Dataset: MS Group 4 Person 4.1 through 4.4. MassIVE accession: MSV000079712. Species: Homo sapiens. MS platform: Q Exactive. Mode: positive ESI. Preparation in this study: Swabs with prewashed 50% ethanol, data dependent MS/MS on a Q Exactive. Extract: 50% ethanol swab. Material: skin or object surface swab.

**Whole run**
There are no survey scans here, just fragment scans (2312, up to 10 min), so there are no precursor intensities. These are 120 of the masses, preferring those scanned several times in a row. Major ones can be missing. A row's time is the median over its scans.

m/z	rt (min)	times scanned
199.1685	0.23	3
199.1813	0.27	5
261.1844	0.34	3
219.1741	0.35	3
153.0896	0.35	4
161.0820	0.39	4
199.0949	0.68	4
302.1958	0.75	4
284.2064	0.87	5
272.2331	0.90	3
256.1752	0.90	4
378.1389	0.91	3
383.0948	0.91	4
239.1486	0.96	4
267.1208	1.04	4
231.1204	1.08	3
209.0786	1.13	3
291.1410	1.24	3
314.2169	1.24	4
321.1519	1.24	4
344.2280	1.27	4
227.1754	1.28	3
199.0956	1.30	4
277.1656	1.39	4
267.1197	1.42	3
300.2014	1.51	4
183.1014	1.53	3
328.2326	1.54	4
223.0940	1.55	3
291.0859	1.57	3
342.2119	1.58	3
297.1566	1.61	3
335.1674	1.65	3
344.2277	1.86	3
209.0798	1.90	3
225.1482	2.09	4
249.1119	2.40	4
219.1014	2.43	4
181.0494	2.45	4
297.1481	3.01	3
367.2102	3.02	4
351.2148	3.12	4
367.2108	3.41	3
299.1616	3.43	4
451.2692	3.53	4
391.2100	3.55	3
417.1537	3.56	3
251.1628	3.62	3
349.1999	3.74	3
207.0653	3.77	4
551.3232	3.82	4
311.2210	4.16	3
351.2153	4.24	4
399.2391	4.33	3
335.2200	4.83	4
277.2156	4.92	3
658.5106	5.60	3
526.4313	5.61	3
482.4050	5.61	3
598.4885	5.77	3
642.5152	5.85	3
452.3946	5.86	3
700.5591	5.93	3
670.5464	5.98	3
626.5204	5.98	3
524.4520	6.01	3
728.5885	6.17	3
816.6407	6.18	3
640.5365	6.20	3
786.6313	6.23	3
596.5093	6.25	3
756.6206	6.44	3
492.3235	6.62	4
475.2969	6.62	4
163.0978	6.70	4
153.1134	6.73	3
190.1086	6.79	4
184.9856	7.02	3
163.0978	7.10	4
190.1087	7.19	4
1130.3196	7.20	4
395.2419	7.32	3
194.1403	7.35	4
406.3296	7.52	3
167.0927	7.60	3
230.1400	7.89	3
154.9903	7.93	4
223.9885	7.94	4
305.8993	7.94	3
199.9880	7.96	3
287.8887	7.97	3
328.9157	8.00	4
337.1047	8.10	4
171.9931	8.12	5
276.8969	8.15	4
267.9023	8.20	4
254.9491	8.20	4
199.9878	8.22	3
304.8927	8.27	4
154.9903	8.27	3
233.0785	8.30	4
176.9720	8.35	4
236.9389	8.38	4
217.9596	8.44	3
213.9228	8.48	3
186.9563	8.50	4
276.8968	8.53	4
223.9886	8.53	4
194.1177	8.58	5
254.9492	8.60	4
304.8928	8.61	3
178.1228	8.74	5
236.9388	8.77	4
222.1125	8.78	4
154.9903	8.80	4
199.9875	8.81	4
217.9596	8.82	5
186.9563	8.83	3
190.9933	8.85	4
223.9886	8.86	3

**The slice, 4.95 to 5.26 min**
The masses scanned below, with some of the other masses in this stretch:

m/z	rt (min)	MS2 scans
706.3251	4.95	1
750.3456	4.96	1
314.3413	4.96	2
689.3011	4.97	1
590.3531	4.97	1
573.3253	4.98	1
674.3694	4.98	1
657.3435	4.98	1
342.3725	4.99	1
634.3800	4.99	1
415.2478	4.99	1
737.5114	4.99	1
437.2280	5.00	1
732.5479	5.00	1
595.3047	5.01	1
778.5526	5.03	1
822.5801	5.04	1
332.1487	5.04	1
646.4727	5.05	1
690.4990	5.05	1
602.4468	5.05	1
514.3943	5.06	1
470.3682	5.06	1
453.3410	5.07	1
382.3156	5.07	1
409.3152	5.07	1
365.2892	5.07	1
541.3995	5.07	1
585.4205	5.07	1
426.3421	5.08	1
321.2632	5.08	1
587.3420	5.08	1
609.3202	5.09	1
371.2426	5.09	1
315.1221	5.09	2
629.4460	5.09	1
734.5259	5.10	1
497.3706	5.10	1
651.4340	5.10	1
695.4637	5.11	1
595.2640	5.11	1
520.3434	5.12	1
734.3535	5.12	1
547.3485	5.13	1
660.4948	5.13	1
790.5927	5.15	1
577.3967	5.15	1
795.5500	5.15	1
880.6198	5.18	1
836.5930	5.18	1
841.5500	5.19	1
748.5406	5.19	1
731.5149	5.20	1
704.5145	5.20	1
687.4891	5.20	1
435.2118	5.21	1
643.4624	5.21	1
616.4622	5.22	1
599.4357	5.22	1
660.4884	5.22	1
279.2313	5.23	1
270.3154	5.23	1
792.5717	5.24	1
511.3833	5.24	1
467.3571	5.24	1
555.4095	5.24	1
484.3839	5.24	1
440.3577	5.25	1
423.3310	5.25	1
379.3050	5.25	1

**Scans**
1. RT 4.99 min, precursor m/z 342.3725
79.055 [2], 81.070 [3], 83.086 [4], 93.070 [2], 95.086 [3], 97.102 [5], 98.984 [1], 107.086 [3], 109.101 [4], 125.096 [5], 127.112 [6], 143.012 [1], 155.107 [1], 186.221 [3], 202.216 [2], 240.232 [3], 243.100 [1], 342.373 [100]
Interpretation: Ion formula probably C22H48NO+.

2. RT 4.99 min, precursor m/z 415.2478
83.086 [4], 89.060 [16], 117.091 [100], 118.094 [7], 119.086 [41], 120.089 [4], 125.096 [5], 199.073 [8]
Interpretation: Low-mass fragments fit 119.086 C9H11+, 117.091 C6H13O2+, 89.060 C4H9O2+. Often a marker: 89.060 (polyethylene glycol unit); isomers are possible. No formula scored well. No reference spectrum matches.

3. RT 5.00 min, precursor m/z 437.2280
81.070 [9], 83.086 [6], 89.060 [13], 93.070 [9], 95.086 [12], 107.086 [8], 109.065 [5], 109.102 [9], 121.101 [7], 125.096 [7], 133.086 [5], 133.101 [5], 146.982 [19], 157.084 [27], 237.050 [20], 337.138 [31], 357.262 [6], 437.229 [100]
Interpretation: Ion C18H39NaO8P+, likely [M+Na]+ of C18H39O8P; structure open. Likely class: Organic phosphoric acids and derivatives.
Structure candidates for C18H39O8P [M+Na]+, most likely first: bis(2-butoxyethyl) 2-(3-hydroxybutoxy)ethyl phosphate, CCCCOCCOP(=O)(OCCOCCCC)OCCOCCC(C)O: 5%; bis(2-butoxyethyl) 2-(4-hydroxybutoxy)ethyl phosphate, CCCCOCCOP(=O)(OCCOCCCC)OCCOCCCCO: 5%; other: 90%
Annotated peaks: 437.229 C18H39NaO8P+ (precursor); 357.262 C18H38NaO5+ loss of HPO3; 337.138 C12H27NaO7P+; 237.050 C6H15NaO6P+; 157.084 C6H14NaO3+; 146.982 C2H5NaO4P+; 125.096 C8H13O+; 121.101 C9H13+; 109.102 C8H13+; 109.065 C7H9O+; 107.086 C8H11+; 95.086 C7H11+; 93.070 C7H9+; 89.060 C4H9O2+; 83.086 C6H11+; 81.070 C6H9+

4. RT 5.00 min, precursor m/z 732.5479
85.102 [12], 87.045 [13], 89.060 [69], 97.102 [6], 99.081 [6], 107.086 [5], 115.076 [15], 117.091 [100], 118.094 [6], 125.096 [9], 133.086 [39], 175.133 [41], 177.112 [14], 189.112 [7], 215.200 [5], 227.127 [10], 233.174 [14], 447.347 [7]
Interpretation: [M+NH4]+ of C36H74O13; best candidate, uncertain: PPG (12), CC(O)COC(C)COC(C)COC(C)COC(C)COC(C)COC(C)COC(C)COC(C)COC(C)COC(C)COC(C)CO. Likely class: Organooxygen compounds.
Structure candidates for C36H74O13 [M+NH4]+, most likely first: PPG (12), CC(O)COC(C)COC(C)COC(C)COC(C)COC(C)COC(C)COC(C)COC(C)COC(C)COC(C)COC(C)CO: 68%; OCCCOCCCOCCCOCCCOCCCOCCCOCCCOCCCOCCCOCCCOCCCOCCCO: 5%; other: 27%
Annotated peaks: 233.174 C12H25O4+; 227.127 C12H19O4+; 215.200 C13H27O2+; 189.112 C9H17O4+; 177.112 C8H17O4+; 175.133 C9H19O3+; 125.096 C8H13O+; 117.091 C6H13O2+; 115.076 C6H11O2+; 107.086 C8H11+; 99.081 C6H11O+; 97.102 C7H13+; 89.060 C4H9O2+; 87.045 C4H7O2+; 85.102 C6H13+

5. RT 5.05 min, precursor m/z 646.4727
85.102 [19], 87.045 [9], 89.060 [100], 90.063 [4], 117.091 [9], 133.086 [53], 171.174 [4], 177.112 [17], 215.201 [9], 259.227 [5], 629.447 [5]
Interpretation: Level 3: related to the [M+NH4]+ ion of Polidocanol, CCCCCCCCCCCCOCCOCCOCCOCCOCCOCCOCCOCCOCCO, with +CH2O2 (+46.0055 Da). Formula C31H64O12, [M+NH4]+. The scaffold is a hypothesis.
Annotated peaks: 629.447 C31H65O12+ loss of NH3; 259.227 C15H31O3+; 215.201 C13H27O2+; 177.112 C8H17O4+; 117.091 C6H13O2+; 89.060 C4H9O2+; 87.045 C4H7O2+; 85.102 C6H13+

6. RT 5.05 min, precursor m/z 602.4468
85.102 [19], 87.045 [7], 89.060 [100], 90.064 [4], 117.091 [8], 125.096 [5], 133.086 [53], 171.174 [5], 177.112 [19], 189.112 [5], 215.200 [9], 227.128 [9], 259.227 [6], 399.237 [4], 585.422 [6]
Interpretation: Level 3: related to the [M+NH4]+ ion of Polidocanol, CCCCCCCCCCCCOCCOCCOCCOCCOCCOCCOCCOCCOCCO, with +O -CH2 (+1.9793 Da). That gives C29H60O11 ([M+NH4]+). The formula is firmer than the structure.
Annotated peaks: 585.422 C29H61O11+ loss of NH3; 259.227 C15H31O3+; 215.200 C13H27O2+; 177.112 C8H17O4+; 171.174 C11H23O+; 117.091 C6H13O2+; 89.060 C4H9O2+; 87.045 C4H7O2+; 85.102 C6H13+

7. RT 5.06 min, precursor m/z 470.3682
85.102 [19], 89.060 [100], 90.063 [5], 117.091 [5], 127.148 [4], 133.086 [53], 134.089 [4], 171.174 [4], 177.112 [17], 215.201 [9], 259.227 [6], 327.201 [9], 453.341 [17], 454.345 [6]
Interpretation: [M+NH4]+ of C23H48O8; best candidate, uncertain: CCCCCCCCCOCCOCCOCCOCCOCCOCCOCCO. Likely class: Organooxygen compounds.
Structure candidates for C23H48O8 [M+NH4]+, most likely first: CCCCCCCCCOCCOCCOCCOCCOCCOCCOCCO: 62%; other: 38%
Annotated peaks: 453.341 C23H49O8+ loss of NH3; 327.201 C14H31O8+; 215.201 C13H27O2+; 177.112 C8H17O4+; 171.174 C11H23O+; 127.148 C9H19+; 117.091 C6H13O2+; 89.060 C4H9O2+; 85.102 C6H13+

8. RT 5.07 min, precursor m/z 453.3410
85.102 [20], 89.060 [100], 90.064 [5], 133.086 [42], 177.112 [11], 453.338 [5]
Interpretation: Comes out with scan 7, and the two masses fit one molecule, C23H48O8, as [M+NH4]+ there and [M+H]+ here. So this ion is probably C23H49O8+.
Annotated peaks: 453.338 C23H49O8+ (precursor); 177.112 C8H17O4+; 89.060 C4H9O2+; 85.102 C6H13+

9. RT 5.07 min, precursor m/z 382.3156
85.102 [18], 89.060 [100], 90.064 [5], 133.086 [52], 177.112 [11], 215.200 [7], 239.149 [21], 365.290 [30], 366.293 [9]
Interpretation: Ion C19H44NO6+, likely [M+NH4]+ of C19H40O6; structure open. Likely class: Organooxygen compounds.
Annotated peaks: 365.290 C19H41O6+ loss of NH3; 239.149 C10H23O6+; 177.112 C8H17O4+; 89.060 C4H9O2+; 85.102 C6H13+

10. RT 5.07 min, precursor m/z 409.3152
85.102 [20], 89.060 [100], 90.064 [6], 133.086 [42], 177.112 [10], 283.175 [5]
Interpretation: Ion C21H45O7+, likely [M+H]+ of C21H44O7; structure open. Likely class: Organooxygen compounds.
Structure candidates for C21H44O7 [M+H]+, most likely first: CCCCCCCCCOCCOCCOCCOCCOCCOCCO: 49%; other: 51%
Annotated peaks: 283.175 C12H27O7+; 177.112 C8H17O4+; 89.060 C4H9O2+; 85.102 C6H13+

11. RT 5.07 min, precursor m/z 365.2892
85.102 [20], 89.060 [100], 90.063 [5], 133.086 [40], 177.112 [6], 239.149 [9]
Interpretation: Elutes with scan 9, and the two masses fit one molecule, C19H40O6, as [M+NH4]+ there and [M+H]+ here. That would make the ion C19H41O6+.
Structure candidates for C19H40O6 [M+H]+, most likely first: 3,6,9,12,15-Pentaoxatetracosan-1-ol, CCCCCCCCCOCCOCCOCCOCCOCCO: 44%; CCCCCC(C)CCOCCOCCOCCOCCOCCO: 6%; CCCCCCC(C)COCCOCCOCCOCCOCCO: 4%; CC(C)CCCCCCOCCOCCOCCOCCOCCO: 4%; CCC(C)CCCCCOCCOCCOCCOCCOCCO: 3%; other: 39%
Annotated peaks: 239.149 C10H23O6+; 177.112 C8H17O4+; 89.060 C4H9O2+; 85.102 C6H13+

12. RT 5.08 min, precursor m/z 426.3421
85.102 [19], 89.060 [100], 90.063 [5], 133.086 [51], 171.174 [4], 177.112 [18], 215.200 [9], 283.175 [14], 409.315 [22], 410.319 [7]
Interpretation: Elutes with scan 10, and the two masses fit one molecule, C21H44O7, as [M+H]+ there and [M+NH4]+ here. [M+NH4]+ of C21H44O7; best candidate, uncertain: CCCCCCCCCOCCOCCOCCOCCOCCOCCO. Likely class: Organooxygen compounds.
Structure candidates for C21H44O7 [M+NH4]+, most likely first: CCCCCCCCCOCCOCCOCCOCCOCCOCCO: 66%; other: 34%
Annotated peaks: 409.315 C21H45O7+ loss of NH3; 283.175 C12H27O7+; 215.200 C13H27O2+; 177.112 C8H17O4+; 171.174 C11H23O+; 89.060 C4H9O2+; 85.102 C6H13+

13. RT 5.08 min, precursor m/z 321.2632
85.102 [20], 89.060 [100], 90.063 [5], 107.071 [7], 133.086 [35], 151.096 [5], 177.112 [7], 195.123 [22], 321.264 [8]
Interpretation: Ion C17H37O5+, likely [M+H]+ of C17H36O5; structure open. Likely class: Organooxygen compounds.
Structure candidates for C17H36O5 [M+H]+, most likely first: 2-[2-[2-(2-nonoxyethoxy)ethoxy]ethoxy]ethanol, CCCCCCCCCOCCOCCOCCOCCO: 49%; 2-[2-[2-[2-(7-methyloctoxy)ethoxy]ethoxy]ethoxy]ethanol, CC(C)CCCCCCOCCOCCOCCOCCO: 4%; 2-[2-[2-[2-(2-methyloctoxy)ethoxy]ethoxy]ethoxy]ethanol, CCCCCCC(C)COCCOCCOCCOCCO: 4%; 2-[2-[2-[2-(3-methyloctoxy)ethoxy]ethoxy]ethoxy]ethanol, CCCCCC(C)CCOCCOCCOCCOCCO: 4%; 2-[2-[2-[2-(6-methyloctoxy)ethoxy]ethoxy]ethoxy]ethanol, CCC(C)CCCCCOCCOCCOCCOCCO: 3%; other: 36%
Annotated peaks: 321.264 C17H37O5+ (precursor); 195.123 C8H19O5+; 151.096 C6H15O4+; 107.071 C4H11O3+; 85.102 C6H13+

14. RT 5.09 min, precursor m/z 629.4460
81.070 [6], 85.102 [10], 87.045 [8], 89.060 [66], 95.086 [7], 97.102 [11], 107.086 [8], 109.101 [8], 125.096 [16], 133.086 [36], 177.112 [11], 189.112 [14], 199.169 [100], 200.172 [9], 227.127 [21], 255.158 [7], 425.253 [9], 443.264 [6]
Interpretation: Appears at about the same time as scan 5, and together they fit one molecule, C31H64O12, as [M+NH4]+ there and [M+H]+ here. That would make the ion C31H65O12+.
Structure candidates for C31H64O12 [M+H]+, most likely first: CCCCCCCCCOCCOCCOCCOCCOCCOCCOCCOCCOCCOCCOCCO: 35%; other: 65%
Annotated peaks: 255.158 C14H23O4+; 227.127 C12H19O4+; 199.169 C12H23O2+; 189.112 C9H17O4+; 177.112 C8H17O4+; 125.096 C8H13O+; 109.101 C8H13+; 107.086 C8H11+; 97.102 C7H13+; 95.086 C7H11+; 89.060 C4H9O2+; 87.045 C4H7O2+; 85.102 C6H13+; 81.070 C6H9+

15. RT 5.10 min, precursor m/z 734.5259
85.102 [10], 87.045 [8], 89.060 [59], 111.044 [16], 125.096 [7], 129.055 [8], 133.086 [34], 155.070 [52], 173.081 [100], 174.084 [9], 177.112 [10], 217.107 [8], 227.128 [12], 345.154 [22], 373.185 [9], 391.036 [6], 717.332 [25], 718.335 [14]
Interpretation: Ion C35H76NO14+, likely [M+NH4]+ of C35H72O14; structure open. Likely class: Organooxygen compounds. This scan alone may not settle the call.
Structure candidates for C35H72O14 [M+NH4]+, most likely first: CCCCCCCCCOCCOCCOCCOCCOCCOCCOCCOCCOCCOCCOCCOCCOCCO: 39%; other: 61%
Annotated peaks: 373.185 C18H29O8+; 345.154 C16H25O8+; 227.128 C12H19O4+; 217.107 C10H17O5+; 177.112 C8H17O4+; 173.081 C8H13O4+; 155.070 C8H11O3+; 129.055 C6H9O3+; 125.096 C8H13O+; 111.044 C6H7O2+; 89.060 C4H9O2+; 87.045 C4H7O2+; 85.102 C6H13+

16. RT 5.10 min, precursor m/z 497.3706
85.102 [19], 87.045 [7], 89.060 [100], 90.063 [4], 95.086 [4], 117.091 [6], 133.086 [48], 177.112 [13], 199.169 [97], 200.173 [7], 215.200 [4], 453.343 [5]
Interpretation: Low-mass fragments fit 117.091 C6H13O2+, 89.060 C4H9O2+, 87.045 C4H7O2+, 85.102 C6H13+. Often a marker: 89.060 (polyethylene glycol unit); isomers are possible. Formula candidates: C24H54N2O6P+ 0.08. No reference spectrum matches.

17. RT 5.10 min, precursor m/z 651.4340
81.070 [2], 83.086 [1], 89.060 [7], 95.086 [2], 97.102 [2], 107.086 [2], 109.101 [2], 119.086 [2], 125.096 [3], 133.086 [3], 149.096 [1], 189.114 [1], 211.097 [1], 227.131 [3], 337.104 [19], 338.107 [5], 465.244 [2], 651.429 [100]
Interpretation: Low-mass fragments fit 149.096 C10H13O+, 125.096 C8H13O+, 119.086 C9H11+, 109.101 C8H13+, 107.086 C8H11+, 97.102 C7H13+, 95.086 C7H11+, 89.060 C4H9O2+, 83.086 C6H11+, 81.070 C6H9+. Often a marker: 89.060 (polyethylene glycol unit); isomers are possible. No formula scored well. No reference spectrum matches.

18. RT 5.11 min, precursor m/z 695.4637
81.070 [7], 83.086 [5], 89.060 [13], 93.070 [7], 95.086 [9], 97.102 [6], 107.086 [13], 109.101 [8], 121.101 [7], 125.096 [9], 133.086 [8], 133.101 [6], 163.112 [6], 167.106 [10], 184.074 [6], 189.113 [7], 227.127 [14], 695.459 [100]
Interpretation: Formula candidates: C39H68O8P+ 0.80. Top candidate: [M+H]+ of C39H67O8P. Under C39H68O8P+: fragments: 227.127 C12H19O4+, 167.106 C10H15O2+, 163.112 C11H15O+, 125.096 C8H13O+, 121.101 C9H13+, 109.101 C8H13+, 107.086 C8H11+, 97.102 C7H13+, 95.086 C7H11+, 93.070 C7H9+, 83.086 C6H11+, 81.070 C6H9+. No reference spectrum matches.

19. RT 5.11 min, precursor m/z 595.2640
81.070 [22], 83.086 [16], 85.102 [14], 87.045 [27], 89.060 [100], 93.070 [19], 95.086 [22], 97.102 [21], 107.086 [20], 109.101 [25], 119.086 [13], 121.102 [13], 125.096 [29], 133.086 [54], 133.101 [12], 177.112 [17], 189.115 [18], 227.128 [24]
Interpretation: Low-mass fragments fit 125.096 C8H13O+, 121.102 C9H13+, 119.086 C9H11+, 109.101 C8H13+, 107.086 C8H11+, 97.102 C7H13+, 95.086 C7H11+, 93.070 C7H9+, 89.060 C4H9O2+, 87.045 C4H7O2+, 85.102 C6H13+, 83.086 C6H11+, 81.070 C6H9+. Often a marker: 89.060 (polyethylene glycol unit); isomers are possible. Formula candidates: C32H39N2O9+ 0.19. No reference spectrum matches.

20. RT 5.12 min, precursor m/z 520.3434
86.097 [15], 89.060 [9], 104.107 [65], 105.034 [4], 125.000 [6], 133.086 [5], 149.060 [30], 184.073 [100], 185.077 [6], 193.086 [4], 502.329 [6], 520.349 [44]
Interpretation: Low-mass fragments fit 104.107 C5H14NO+, 89.060 C4H9O2+, 86.097 C5H12N+. Often a marker: 104.107 (choline); isomers are possible. No formula scored well. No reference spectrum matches.

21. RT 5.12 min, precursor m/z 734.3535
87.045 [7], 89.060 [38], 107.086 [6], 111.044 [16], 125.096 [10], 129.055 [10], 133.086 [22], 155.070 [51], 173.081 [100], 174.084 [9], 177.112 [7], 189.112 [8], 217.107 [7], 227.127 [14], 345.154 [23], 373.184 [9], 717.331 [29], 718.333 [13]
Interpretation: Low-mass fragments fit 155.070 C8H11O3+, 129.055 C6H9O3+, 125.096 C8H13O+, 111.044 C6H7O2+, 107.086 C8H11+, 89.060 C4H9O2+, 87.045 C4H7O2+. Often a marker: 89.060 (polyethylene glycol unit); isomers are possible. Formula candidates: C41H52NO11+ 0.44. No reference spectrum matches.

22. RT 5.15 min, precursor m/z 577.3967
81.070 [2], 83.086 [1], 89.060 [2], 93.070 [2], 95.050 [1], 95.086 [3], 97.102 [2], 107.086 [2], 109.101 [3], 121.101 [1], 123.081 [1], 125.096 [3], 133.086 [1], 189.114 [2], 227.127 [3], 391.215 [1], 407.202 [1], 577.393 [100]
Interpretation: Low-mass fragments fit 125.096 C8H13O+, 123.081 C8H11O+, 121.101 C9H13+, 109.101 C8H13+, 107.086 C8H11+, 97.102 C7H13+, 95.086 C7H11+, 95.050 C6H7O+, 93.070 C7H9+, 89.060 C4H9O2+, 83.086 C6H11+, 81.070 C6H9+. Often a marker: 89.060 (polyethylene glycol unit); isomers are possible. No formula scored well. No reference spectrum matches.

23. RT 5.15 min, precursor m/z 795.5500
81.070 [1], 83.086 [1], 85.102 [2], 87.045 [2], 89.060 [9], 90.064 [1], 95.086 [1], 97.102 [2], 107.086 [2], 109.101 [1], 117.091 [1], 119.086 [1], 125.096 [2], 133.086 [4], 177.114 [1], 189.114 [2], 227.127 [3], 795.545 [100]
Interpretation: Low-mass fragments fit 125.096 C8H13O+, 119.086 C9H11+, 117.091 C6H13O2+, 109.101 C8H13+, 107.086 C8H11+, 97.102 C7H13+, 95.086 C7H11+, 89.060 C4H9O2+, 87.045 C4H7O2+, 85.102 C6H13+, 83.086 C6H11+, 81.070 C6H9+. Often a marker: 89.060 (polyethylene glycol unit); isomers are possible. No formula scored well. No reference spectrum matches.

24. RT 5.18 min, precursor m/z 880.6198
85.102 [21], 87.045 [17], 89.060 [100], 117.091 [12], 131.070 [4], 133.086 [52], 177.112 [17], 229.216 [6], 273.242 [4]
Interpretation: Ion C42H90NO17+, likely [M+NH4]+ of C42H86O17; structure open. Likely class: Organooxygen compounds.
Annotated peaks: 273.242 C16H33O3+; 229.216 C14H29O2+; 177.112 C8H17O4+; 131.070 C6H11O3+; 117.091 C6H13O2+; 89.060 C4H9O2+; 87.045 C4H7O2+; 85.102 C6H13+

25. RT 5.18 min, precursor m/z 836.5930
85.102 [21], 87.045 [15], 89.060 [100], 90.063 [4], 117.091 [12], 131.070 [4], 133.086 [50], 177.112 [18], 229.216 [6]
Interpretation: Ion C40H86NO16+, likely [M+NH4]+ of C40H82O16; structure open. Likely class: Organooxygen compounds.
Structure candidates for C40H82O16 [M+NH4]+, most likely first: CCCCCCCCCCOCCOCCOCCOCCOCCOCCOCCOCCOCCOCCOCCOCCOCCOCCOCCO: 43%; other: 57%
Annotated peaks: 229.216 C14H29O2+; 177.112 C8H17O4+; 131.070 C6H11O3+; 117.091 C6H13O2+; 89.060 C4H9O2+; 87.045 C4H7O2+; 85.102 C6H13+

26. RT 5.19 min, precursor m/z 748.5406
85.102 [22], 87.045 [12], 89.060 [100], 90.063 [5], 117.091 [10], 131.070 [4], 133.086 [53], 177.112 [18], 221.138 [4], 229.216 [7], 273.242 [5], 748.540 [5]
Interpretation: Tentatively CCCCCCCCCCOCCOCCOCCOCCOCCOCCOCCOCCOCCOCCOCCOCCOCCO or a related isomer (C36H74O14, [M+NH4]+). Likely class: Organooxygen compounds.
Annotated peaks: 748.540 C36H78NO14+ (precursor); 273.242 C16H33O3+; 229.216 C14H29O2+; 221.138 C10H21O5+; 177.112 C8H17O4+; 131.070 C6H11O3+; 117.091 C6H13O2+; 89.060 C4H9O2+; 87.045 C4H7O2+; 85.102 C6H13+

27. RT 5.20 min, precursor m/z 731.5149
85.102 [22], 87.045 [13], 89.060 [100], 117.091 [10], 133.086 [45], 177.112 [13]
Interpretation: Appears at about the same time as scan 26, and the two masses fit one molecule, C36H74O14, as [M+NH4]+ there and [M+H]+ here. That would make the ion C36H75O14+.
Annotated peaks: 177.112 C8H17O4+; 117.091 C6H13O2+; 89.060 C4H9O2+; 87.045 C4H7O2+; 85.102 C6H13+

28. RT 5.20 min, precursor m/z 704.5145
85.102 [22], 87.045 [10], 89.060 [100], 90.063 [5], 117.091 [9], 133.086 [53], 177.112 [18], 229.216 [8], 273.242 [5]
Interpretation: Tentatively CCCCCCCCCCOCCOCCOCCOCCOCCOCCOCCOCCOCCOCCOCCOCCO or a related isomer (C34H70O13, [M+NH4]+). Likely class: Organooxygen compounds.
Annotated peaks: 273.242 C16H33O3+; 229.216 C14H29O2+; 177.112 C8H17O4+; 117.091 C6H13O2+; 89.060 C4H9O2+; 87.045 C4H7O2+; 85.102 C6H13+

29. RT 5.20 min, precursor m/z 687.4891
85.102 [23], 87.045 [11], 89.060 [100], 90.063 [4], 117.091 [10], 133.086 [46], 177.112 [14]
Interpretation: Comes out with scan 28, and together they fit one molecule, C34H70O13, as [M+NH4]+ there and [M+H]+ here. The ion is then C34H71O13+.
Annotated peaks: 177.112 C8H17O4+; 117.091 C6H13O2+; 89.060 C4H9O2+; 87.045 C4H7O2+; 85.102 C6H13+

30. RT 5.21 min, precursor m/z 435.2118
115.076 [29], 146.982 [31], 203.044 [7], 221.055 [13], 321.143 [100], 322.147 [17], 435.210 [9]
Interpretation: Ion C18H37NaO8P+, likely [M+Na]+ of C18H37O8P; structure open. Likely class: Organic phosphoric acids and derivatives.
Structure candidates for C18H37O8P [M+Na]+, most likely first: bis(2-butoxyethyl) 2-(4-oxobutoxy)ethyl phosphate, CCCCOCCOP(=O)(OCCOCCCC)OCCOCCCC=O: 11%; CCCCOCCOP(=O)(OCCOCCCC)OCCOC(=O)CCC (in silico): 8%; CCCCOCCOP(=O)(OCCOCCCC)OCCOC(=O)C(C)C (in silico): 3%; other: 78%
Annotated peaks: 435.210 C18H37NaO8P+ (precursor); 321.143 C12H27NaO6P+; 221.055 C6H15NaO5P+; 203.044 C6H13NaO4P+; 146.982 C2H5NaO4P+; 115.076 C6H11O2+

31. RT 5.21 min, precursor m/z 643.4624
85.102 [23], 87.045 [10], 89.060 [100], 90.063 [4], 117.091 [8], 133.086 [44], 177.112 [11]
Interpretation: The ion is C32H67O12+. Likely class: Organooxygen compounds.
Annotated peaks: 177.112 C8H17O4+; 117.091 C6H13O2+; 89.060 C4H9O2+; 87.045 C4H7O2+; 85.102 C6H13+

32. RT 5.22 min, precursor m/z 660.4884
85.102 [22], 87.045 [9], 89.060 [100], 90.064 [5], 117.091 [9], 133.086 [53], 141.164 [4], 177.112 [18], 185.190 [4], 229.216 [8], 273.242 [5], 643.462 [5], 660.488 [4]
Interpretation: Tentatively CCCCCCCCCCOCCOCCOCCOCCOCCOCCOCCOCCOCCOCCOCCO or a related isomer (C32H66O12, [M+NH4]+). Likely class: Organooxygen compounds.
Annotated peaks: 660.488 C32H70NO12+ (precursor); 643.462 C32H67O12+ loss of NH3; 273.242 C16H33O3+; 229.216 C14H29O2+; 185.190 C12H25O+; 177.112 C8H17O4+; 141.164 C10H21+; 117.091 C6H13O2+; 89.060 C4H9O2+; 87.045 C4H7O2+; 85.102 C6H13+

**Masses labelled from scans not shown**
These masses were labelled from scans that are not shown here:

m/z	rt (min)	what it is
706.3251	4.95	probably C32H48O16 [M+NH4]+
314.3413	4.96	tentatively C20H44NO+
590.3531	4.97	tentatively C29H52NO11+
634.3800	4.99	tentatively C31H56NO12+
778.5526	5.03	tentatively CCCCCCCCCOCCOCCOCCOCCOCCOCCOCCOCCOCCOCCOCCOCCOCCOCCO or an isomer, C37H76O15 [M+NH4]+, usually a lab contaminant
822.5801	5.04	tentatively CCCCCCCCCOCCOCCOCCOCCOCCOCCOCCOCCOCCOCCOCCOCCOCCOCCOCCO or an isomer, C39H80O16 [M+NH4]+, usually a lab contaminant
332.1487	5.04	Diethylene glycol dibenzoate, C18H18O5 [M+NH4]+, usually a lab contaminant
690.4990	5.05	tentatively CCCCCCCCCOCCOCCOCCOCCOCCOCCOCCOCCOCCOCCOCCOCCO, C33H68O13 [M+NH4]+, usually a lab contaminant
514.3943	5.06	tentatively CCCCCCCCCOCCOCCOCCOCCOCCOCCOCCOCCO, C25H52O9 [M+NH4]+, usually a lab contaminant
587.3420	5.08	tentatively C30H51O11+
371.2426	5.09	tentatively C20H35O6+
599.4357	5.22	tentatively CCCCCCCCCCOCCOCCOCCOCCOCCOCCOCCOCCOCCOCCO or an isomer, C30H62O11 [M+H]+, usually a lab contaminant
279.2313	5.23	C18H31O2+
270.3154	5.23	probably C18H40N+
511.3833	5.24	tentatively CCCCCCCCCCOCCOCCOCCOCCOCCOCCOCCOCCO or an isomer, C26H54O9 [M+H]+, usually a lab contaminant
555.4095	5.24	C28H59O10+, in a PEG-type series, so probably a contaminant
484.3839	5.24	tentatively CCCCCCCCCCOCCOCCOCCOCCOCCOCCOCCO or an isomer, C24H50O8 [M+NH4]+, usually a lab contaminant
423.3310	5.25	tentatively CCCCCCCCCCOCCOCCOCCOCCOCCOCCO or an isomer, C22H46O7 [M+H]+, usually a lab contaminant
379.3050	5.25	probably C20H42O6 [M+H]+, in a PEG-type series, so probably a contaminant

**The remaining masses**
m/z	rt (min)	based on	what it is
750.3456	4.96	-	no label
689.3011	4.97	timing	probably [M+H]+ of the molecule that gives 706.3251 (C32H48O16)
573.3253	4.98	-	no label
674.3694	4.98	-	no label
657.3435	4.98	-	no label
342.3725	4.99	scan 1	tentatively C22H48NO+
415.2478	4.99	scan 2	no label
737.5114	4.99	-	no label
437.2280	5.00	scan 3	probably C18H39O8P [M+Na]+
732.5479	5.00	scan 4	tentatively PPG (12), C36H74O13 [M+NH4]+, usually a lab contaminant
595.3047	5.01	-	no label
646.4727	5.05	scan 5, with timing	probably [M+NH4]+ of the molecule that gives 629.4460 (C31H64O12)
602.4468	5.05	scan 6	probably C29H60O11 [M+NH4]+, in a PEG-type series, so probably a contaminant
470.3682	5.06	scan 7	tentatively CCCCCCCCCOCCOCCOCCOCCOCCOCCOCCO, C23H48O8 [M+NH4]+, usually a lab contaminant
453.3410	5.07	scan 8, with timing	probably [M+H]+ of the molecule that gives 470.3682 (tentatively CCCCCCCCCOCCOCCOCCOCCOCCOCCOCCO), usually a lab contaminant
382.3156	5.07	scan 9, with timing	probably [M+NH4]+ of the molecule that gives 365.2892 (C19H40O6)
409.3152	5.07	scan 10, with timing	probably [M+H]+ of the molecule that gives 426.3421 (tentatively CCCCCCCCCOCCOCCOCCOCCOCCOCCO), usually a lab contaminant
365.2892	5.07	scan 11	probably C19H40O6 [M+H]+
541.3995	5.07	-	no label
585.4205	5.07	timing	probably [M+H]+ of the molecule that gives 602.4468 (C29H60O11), in a PEG-type series, so probably a contaminant
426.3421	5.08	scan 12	tentatively CCCCCCCCCOCCOCCOCCOCCOCCOCCO, C21H44O7 [M+NH4]+, usually a lab contaminant
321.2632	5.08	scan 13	probably C17H36O5 [M+H]+
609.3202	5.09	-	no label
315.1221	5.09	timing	probably [M+H]+ of the molecule that gives 332.1487 (Diethylene glycol dibenzoate), usually a lab contaminant
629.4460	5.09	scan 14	probably C31H64O12 [M+H]+
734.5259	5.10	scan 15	probably C35H72O14 [M+NH4]+, in a PEG-type series, so probably a contaminant
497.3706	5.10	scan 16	no label
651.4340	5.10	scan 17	no label
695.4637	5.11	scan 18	no label
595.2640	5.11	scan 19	no label
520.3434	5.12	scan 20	no label
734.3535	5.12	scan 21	no label
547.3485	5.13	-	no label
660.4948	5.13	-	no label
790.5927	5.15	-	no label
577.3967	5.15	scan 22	no label
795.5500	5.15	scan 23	no label
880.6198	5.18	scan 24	probably C42H86O17 [M+NH4]+
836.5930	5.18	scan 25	probably C40H82O16 [M+NH4]+
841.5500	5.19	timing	probably [M+Na]+ of the molecule that gives 836.5930 (C40H82O16)
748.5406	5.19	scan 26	tentatively CCCCCCCCCCOCCOCCOCCOCCOCCOCCOCCOCCOCCOCCOCCOCCOCCO or an isomer, C36H74O14 [M+NH4]+, usually a lab contaminant
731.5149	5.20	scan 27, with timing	probably [M+H]+ of the molecule that gives 748.5406 (C36H74O14), usually a lab contaminant
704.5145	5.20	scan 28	tentatively CCCCCCCCCCOCCOCCOCCOCCOCCOCCOCCOCCOCCOCCOCCOCCO or an isomer, C34H70O13 [M+NH4]+, usually a lab contaminant
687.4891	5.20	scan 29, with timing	probably [M+H]+ of the molecule that gives 704.5145 (C34H70O13), usually a lab contaminant
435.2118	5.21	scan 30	probably C18H37O8P [M+Na]+
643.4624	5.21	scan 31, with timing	probably [M+H]+ of the molecule that gives 660.4884 (tentatively CCCCCCCCCCOCCOCCOCCOCCOCCOCCOCCOCCOCCOCCOCCO or an isomer), usually a lab contaminant
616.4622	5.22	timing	probably [M+NH4]+ of the molecule that gives 599.4357 (tentatively CCCCCCCCCCOCCOCCOCCOCCOCCOCCOCCOCCOCCOCCO or an isomer), usually a lab contaminant
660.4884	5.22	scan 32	tentatively CCCCCCCCCCOCCOCCOCCOCCOCCOCCOCCOCCOCCOCCOCCO or an isomer, C32H66O12 [M+NH4]+, usually a lab contaminant
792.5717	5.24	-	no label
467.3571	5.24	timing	probably [M+H]+ of the molecule that gives 484.3839 (tentatively CCCCCCCCCCOCCOCCOCCOCCOCCOCCOCCO or an isomer), usually a lab contaminant
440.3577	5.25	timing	probably [M+NH4]+ of the molecule that gives 423.3310 (tentatively CCCCCCCCCCOCCOCCOCCOCCOCCOCCO or an isomer), usually a lab contaminant

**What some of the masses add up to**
- At 4.95 min, 2 masses probably come from one molecule, C32H48O16: 706.3251 [M+NH4]+ and 689.3011 [M+H]+.
- At 5.04 min, 2 masses probably come from one molecule, Diethylene glycol dibenzoate (C18H18O5), usually a lab contaminant: 332.1487 [M+NH4]+ and 315.1221 [M+H]+.
- At 5.05 min, 2 masses probably come from one molecule, C29H60O11, in a PEG-type series, so probably a contaminant: 602.4468 [M+NH4]+ and 585.4205 [M+H]+.
- At 5.06 min, 2 masses probably come from one molecule, tentatively CCCCCCCCCOCCOCCOCCOCCOCCOCCOCCO (C23H48O8), usually a lab contaminant: 470.3682 [M+NH4]+ and 453.3410 [M+H]+.
- At 5.07 min, 2 masses probably come from one molecule, C19H40O6: 365.2892 [M+H]+ and 382.3156 [M+NH4]+.
- At 5.08 min, 2 masses probably come from one molecule, tentatively CCCCCCCCCOCCOCCOCCOCCOCCOCCO (C21H44O7), usually a lab contaminant: 426.3421 [M+NH4]+ and 409.3152 [M+H]+.
- At 5.09 min, 2 masses probably come from one molecule, C31H64O12: 629.4460 [M+H]+ and 646.4727 [M+NH4]+.
- At 5.18 min, 2 masses probably come from one molecule, C40H82O16: 836.5930 [M+NH4]+ and 841.5500 [M+Na]+.
- At 5.19 min, 2 masses probably come from one molecule, tentatively CCCCCCCCCCOCCOCCOCCOCCOCCOCCOCCOCCOCCOCCOCCOCCOCCO or an isomer (C36H74O14), usually a lab contaminant: 748.5406 [M+NH4]+ and 731.5149 [M+H]+.
- At 5.20 min, 2 masses probably come from one molecule, tentatively CCCCCCCCCCOCCOCCOCCOCCOCCOCCOCCOCCOCCOCCOCCOCCO or an isomer (C34H70O13), usually a lab contaminant: 704.5145 [M+NH4]+ and 687.4891 [M+H]+.
- At 5.22 min, 2 masses probably come from one molecule, tentatively CCCCCCCCCCOCCOCCOCCOCCOCCOCCOCCOCCOCCOCCO or an isomer (C30H62O11), usually a lab contaminant: 599.4357 [M+H]+ and 616.4622 [M+NH4]+.
- At 5.22 min, 2 masses probably come from one molecule, tentatively CCCCCCCCCCOCCOCCOCCOCCOCCOCCOCCOCCOCCOCCOCCO or an isomer (C32H66O12), usually a lab contaminant: 660.4884 [M+NH4]+ and 643.4624 [M+H]+.
- At 5.24 min, 2 masses probably come from one molecule, tentatively CCCCCCCCCCOCCOCCOCCOCCOCCOCCOCCO or an isomer (C24H50O8), usually a lab contaminant: 484.3839 [M+NH4]+ and 467.3571 [M+H]+.
- At 5.25 min, 2 masses probably come from one molecule, tentatively CCCCCCCCCCOCCOCCOCCOCCOCCOCCO or an isomer (C22H46O7), usually a lab contaminant: 423.3310 [M+H]+ and 440.3577 [M+NH4]+.